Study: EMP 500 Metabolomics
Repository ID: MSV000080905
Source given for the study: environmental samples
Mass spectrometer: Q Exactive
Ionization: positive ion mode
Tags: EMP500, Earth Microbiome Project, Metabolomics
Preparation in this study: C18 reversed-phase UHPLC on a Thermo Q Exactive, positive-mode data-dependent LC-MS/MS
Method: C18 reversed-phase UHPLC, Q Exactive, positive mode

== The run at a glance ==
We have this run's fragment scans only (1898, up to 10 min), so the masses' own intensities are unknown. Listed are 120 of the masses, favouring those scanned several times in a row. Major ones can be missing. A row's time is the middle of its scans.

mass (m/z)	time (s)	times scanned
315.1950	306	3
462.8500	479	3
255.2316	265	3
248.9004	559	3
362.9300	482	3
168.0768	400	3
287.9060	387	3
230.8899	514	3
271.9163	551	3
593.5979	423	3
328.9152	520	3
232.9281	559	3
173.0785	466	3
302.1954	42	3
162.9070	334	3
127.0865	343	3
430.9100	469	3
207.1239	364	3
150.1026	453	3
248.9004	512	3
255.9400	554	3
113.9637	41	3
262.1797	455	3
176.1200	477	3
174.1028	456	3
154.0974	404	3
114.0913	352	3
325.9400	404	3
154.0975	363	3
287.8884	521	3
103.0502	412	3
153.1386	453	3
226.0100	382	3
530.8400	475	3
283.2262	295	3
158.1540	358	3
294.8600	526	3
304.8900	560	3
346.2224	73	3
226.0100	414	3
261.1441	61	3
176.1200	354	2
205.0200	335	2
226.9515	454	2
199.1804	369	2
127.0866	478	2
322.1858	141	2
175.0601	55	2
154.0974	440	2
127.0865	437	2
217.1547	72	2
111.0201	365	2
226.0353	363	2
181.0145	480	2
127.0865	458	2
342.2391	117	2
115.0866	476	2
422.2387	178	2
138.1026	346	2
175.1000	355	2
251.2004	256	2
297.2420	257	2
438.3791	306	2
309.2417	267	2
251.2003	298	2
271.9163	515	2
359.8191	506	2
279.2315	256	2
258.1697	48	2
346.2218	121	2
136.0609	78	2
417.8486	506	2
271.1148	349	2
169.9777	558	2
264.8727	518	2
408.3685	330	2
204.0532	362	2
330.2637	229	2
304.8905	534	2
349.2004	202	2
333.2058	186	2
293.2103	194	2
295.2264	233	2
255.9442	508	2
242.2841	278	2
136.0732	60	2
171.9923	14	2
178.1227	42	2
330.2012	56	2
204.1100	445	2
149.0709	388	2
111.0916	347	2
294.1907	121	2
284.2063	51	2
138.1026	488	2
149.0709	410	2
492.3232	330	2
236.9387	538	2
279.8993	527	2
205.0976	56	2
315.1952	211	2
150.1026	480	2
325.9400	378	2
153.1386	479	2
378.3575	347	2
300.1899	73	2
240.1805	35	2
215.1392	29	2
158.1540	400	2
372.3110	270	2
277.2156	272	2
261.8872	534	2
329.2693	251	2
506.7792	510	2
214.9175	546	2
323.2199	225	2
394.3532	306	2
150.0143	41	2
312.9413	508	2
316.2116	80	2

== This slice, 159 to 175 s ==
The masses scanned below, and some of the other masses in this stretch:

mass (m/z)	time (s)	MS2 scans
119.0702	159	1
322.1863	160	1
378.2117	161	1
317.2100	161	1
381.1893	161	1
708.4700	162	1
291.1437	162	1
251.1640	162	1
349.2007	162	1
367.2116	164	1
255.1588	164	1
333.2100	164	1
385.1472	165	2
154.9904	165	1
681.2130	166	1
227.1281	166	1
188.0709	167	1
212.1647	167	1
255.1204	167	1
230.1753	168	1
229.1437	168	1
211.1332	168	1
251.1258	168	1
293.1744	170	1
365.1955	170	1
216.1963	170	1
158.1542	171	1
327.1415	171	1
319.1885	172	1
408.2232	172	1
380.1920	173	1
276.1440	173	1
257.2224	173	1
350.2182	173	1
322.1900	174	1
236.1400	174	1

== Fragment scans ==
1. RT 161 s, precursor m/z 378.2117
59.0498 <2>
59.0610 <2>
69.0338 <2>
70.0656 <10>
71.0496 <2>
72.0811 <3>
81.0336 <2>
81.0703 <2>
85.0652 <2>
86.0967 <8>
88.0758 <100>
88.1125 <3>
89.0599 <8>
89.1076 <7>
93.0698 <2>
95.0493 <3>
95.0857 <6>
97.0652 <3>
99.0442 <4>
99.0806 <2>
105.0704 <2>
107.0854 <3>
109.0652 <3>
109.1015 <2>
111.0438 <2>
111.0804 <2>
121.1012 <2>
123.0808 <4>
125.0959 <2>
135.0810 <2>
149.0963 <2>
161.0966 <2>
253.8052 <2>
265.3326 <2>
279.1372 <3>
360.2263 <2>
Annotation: Tentative composition C18H28N5O4+. This scan alone may not settle the call.

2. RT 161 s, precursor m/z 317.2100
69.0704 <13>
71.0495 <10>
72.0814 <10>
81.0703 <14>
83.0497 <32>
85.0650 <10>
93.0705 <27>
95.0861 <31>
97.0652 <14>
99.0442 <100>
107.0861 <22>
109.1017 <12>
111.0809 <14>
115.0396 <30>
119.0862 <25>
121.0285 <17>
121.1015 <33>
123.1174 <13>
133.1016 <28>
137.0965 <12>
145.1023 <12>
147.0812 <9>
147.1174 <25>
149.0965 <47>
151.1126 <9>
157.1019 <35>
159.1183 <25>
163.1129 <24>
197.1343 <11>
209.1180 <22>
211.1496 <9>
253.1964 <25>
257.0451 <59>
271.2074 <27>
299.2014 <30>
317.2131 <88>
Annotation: Fragment formulas: 157.1019 C12H13+, 149.0965 C10H13O+, 121.1015 C9H13+, 99.0442 C5H7O2+, 95.0861 C7H11+, 83.0497 C5H7O+. C20H29O3+; most likely C20H28O3 as [M+H]+. No structure assigned.
Candidates for C20H28O3 [M+H]+, with the chance of each:
- 12-hydroxy-kaura-9(11),16-dien-18-oic acid, C=C1CC23CCC4C(C)(C(=O)O)CCCC4(C)C2=CC(O)C1C3 0.08
- other 0.92

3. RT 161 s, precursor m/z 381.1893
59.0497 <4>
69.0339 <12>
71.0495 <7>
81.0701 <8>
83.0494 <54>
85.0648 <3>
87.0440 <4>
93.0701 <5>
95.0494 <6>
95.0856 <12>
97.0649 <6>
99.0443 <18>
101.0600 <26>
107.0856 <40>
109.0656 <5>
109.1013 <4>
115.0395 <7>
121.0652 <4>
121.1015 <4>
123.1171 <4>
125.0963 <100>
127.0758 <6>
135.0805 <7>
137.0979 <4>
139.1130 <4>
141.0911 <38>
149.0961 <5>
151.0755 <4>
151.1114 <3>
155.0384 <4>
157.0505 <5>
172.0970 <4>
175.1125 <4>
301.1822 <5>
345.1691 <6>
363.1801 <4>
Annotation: C20H29O7+; most likely C20H28O7 as [M+H]+. No structure assigned. This scan alone may not settle the call.

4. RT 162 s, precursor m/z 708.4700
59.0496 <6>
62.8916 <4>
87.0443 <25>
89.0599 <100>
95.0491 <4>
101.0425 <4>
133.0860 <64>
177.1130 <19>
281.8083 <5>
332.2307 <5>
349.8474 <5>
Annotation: C32H70NO15+; most likely C32H66O15 as [M+NH4]+. No structure assigned.

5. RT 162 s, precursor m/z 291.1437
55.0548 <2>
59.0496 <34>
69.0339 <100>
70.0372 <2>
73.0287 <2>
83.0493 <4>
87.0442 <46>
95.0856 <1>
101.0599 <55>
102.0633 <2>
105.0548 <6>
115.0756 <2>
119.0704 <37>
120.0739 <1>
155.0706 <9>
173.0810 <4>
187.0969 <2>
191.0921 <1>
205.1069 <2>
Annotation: [M+H]+ of C13H22O7; best candidate, uncertain: COC(=O)CC(C)OC(=O)CC(C)OC(=O)CC(C)O.
Candidates for C13H22O7 [M+H]+, with the chance of each:
- COC(=O)CC(C)OC(=O)CC(C)OC(=O)CC(C)O 0.54
- 3-[3-(4-hydroxybutanoyloxy)pentanoyloxy]butanoic acid, CCC(CC(=O)OC(C)CC(=O)O)OC(=O)CCCO 0.04
- other 0.42

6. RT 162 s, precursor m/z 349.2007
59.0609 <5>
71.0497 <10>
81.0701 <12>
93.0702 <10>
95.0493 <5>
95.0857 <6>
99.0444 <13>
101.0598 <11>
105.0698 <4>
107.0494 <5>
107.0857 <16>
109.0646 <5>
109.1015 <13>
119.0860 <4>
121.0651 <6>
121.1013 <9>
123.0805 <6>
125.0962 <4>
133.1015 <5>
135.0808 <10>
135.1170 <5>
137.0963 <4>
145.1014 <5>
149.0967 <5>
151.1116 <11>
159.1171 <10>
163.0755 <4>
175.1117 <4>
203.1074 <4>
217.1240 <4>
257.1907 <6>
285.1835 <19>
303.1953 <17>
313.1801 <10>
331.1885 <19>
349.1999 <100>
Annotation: Neutral losses: 2 H2O to 313.1801, CH2O2 to 303.1953. C20H29O5+; most likely C20H28O5 as [M+H]+. No structure assigned.

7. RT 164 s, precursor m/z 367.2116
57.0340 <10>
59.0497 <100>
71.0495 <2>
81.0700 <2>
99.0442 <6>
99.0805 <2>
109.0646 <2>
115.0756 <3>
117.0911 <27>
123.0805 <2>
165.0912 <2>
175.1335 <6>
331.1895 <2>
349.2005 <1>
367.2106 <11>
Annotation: Ion formula C20H31O6+; adduct and structure open. This scan alone may not settle the call.

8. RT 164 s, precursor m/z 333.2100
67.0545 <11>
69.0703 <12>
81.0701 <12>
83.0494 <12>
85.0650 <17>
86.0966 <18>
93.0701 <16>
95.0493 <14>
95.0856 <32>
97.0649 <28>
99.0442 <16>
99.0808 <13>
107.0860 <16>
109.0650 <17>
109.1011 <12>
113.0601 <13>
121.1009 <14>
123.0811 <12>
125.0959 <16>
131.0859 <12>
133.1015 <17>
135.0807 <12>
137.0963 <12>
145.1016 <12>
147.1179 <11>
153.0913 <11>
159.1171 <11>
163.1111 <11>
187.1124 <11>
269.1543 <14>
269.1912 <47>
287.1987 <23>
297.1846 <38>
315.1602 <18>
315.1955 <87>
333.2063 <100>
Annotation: Small ions: 133.1015 C10H13+, 109.0650 C7H9O+, 95.0856 C7H11+, 86.0966 C5H12N+, 85.0650 C5H9O+. Often a marker: 86.0966 (leucine or isoleucine immonium); isomers are possible. Formula: undetermined. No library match.

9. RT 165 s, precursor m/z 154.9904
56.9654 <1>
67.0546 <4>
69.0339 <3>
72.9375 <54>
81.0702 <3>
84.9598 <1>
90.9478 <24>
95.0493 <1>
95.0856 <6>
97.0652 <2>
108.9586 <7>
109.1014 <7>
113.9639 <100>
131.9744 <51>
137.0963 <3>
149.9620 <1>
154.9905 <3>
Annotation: Likely inorganic or metal-containing ion.

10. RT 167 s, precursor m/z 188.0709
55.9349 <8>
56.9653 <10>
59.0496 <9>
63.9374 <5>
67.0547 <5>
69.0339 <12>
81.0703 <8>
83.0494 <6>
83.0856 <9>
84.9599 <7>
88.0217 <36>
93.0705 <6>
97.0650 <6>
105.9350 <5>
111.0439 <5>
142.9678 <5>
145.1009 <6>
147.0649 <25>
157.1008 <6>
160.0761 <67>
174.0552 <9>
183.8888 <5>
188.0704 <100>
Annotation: Neutral losses: CO to 160.0761. Fragments: 174.0552 C10H8NO2+, 160.0761 C10H10NO+, 111.0439 C6H7O2+, 83.0494 C5H7O+, 69.0339 C4H5O+, 67.0547 C5H7+. Tentative composition C11H10NO2+.

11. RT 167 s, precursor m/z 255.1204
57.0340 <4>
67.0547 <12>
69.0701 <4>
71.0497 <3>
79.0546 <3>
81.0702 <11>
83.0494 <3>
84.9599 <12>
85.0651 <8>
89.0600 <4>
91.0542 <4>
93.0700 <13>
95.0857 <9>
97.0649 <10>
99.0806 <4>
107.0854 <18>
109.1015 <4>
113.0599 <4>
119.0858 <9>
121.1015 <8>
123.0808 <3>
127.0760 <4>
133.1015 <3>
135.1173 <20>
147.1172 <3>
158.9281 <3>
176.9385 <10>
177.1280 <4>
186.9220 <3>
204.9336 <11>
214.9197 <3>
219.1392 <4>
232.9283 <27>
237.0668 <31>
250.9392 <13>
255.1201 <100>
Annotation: Ion formula C11H20NaO5+; adduct and structure open. Another ion of the same compound would help confirm this.

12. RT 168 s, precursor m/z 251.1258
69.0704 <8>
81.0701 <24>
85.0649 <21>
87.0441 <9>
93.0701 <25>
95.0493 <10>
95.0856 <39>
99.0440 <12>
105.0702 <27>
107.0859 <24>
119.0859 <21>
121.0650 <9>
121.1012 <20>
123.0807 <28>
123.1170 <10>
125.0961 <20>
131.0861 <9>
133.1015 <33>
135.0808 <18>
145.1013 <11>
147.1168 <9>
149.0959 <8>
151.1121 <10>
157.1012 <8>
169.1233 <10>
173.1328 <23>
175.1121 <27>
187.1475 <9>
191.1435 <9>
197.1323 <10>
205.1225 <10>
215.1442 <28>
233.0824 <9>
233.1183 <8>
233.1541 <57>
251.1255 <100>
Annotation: Tentative composition C12H20NaO4+.

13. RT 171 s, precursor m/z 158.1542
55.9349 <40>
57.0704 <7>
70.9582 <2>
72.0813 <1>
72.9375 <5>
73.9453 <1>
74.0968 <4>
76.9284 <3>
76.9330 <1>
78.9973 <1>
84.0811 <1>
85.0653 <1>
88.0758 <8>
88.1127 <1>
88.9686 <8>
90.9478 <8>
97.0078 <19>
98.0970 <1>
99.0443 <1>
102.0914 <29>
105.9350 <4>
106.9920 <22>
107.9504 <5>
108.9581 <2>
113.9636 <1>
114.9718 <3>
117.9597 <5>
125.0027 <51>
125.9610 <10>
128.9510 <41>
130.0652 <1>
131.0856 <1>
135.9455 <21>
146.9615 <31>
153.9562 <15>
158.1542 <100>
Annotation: Neutral losses: C4H8 to 102.0914. C9H20NO+; most likely C9H19NO as [M+H]+. No structure assigned. Much of the strong signal is not assigned to this ion.

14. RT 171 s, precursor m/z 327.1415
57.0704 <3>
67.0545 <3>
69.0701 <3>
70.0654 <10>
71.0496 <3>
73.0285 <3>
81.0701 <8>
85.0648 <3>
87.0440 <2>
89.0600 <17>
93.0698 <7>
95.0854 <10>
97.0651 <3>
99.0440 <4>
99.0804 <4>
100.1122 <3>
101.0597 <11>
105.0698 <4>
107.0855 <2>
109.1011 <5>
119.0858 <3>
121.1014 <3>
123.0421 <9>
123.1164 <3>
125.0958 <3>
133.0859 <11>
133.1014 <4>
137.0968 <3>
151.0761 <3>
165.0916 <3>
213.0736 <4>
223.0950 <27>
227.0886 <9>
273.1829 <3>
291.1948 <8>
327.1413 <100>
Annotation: Small ions: 95.0854 C7H11+, 93.0698 C7H9+, 89.0600 C4H9O2+, 81.0701 C6H9+, 70.0654 C4H8N+. Often a marker: 89.0600 (polyethylene glycol unit), 70.0654 (proline immonium); isomers are possible. Formula: undetermined. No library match.

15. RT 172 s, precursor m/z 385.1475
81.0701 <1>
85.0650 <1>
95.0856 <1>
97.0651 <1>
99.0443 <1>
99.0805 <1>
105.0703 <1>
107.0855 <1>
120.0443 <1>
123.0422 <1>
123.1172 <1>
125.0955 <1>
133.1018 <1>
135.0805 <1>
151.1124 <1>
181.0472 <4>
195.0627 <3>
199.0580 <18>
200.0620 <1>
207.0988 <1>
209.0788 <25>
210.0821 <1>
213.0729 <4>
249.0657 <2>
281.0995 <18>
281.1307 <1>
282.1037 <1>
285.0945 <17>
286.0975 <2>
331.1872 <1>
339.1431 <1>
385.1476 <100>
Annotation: Tentative composition C16H26NaO9+. This scan alone may not settle the call.

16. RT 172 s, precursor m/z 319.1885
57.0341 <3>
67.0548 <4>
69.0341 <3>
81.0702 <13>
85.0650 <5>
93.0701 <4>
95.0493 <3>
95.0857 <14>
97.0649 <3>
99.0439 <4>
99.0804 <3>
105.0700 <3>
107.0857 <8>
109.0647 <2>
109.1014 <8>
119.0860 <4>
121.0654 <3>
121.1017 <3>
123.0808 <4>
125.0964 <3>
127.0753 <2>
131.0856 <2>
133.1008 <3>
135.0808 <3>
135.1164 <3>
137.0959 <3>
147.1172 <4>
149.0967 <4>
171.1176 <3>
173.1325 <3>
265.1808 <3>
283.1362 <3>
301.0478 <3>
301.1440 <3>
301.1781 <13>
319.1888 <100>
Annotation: Neutral losses: H2O to 301.1781. C17H28NaO4+; most likely C17H28O4 as [M+Na]+. No structure assigned.

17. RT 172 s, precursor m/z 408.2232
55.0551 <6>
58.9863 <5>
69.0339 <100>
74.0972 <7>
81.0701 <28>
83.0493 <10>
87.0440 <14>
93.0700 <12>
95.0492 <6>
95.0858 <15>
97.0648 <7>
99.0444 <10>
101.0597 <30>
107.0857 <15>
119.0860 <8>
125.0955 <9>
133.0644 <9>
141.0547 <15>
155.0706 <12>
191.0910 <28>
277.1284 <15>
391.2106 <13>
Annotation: Fragment formulas: 101.0597 C5H9O2+, 69.0339 C4H5O+. Tentative composition C18H34NO9+.

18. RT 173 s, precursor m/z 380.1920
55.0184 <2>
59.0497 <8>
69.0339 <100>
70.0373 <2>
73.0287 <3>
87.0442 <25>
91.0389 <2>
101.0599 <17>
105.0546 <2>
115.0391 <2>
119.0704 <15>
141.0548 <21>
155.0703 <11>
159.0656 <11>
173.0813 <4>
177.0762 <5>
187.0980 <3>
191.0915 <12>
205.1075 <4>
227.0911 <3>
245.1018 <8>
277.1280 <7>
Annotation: C16H30NO9+; most likely C16H26O9 as [M+NH4]+. No structure assigned.
Candidates for C16H26O9 [M+NH4]+, with the chance of each:
- CC(O)CC(=O)OC(C)CC(=O)OC(C)CC(=O)OC(C)CC(=O)O 0.42
- other 0.58

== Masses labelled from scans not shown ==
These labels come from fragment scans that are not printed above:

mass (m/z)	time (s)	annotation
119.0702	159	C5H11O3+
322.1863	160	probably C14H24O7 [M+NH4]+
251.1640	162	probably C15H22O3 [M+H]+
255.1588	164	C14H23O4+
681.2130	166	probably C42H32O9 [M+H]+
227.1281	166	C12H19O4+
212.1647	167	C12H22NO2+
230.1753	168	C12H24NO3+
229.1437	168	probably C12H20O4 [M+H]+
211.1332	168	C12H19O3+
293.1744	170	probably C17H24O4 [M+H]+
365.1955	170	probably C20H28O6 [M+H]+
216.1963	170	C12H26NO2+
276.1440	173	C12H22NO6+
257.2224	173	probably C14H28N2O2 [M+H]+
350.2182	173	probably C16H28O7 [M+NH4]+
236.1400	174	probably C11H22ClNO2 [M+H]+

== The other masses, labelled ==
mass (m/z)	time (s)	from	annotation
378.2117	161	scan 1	tentatively C18H28N5O4+
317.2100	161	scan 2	probably C20H28O3 [M+H]+
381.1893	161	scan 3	probably C20H28O7 [M+H]+
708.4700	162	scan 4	probably C32H66O15 [M+NH4]+
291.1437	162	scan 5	tentatively COC(=O)CC(C)OC(=O)CC(C)OC(=O)CC(C)O, C13H22O7 [M+H]+
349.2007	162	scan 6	probably C20H28O5 [M+H]+
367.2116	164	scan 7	probably C20H31O6+
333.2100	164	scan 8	no label
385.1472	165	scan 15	tentatively C16H26NaO9+
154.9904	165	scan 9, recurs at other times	probably an inorganic or metal-containing ion (perhaps background, or a peak's tail)
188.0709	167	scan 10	tentatively C11H10NO2+
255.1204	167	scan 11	probably C11H20NaO5+
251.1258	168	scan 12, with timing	probably [M+Na]+ of the molecule that gives 229.1437 (C12H20O4)
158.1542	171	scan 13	probably C9H19NO [M+H]+ (the spectrum may be mixed)
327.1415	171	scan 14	no label
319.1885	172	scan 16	probably C17H28O4 [M+Na]+
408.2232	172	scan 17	tentatively C18H34NO9+
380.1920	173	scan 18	probably C16H26O9 [M+NH4]+
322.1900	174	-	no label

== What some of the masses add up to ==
- At 168 s, 2 masses probably come from one molecule, C12H20O4: 229.1437 [M+H]+ and 251.1258 [M+Na]+.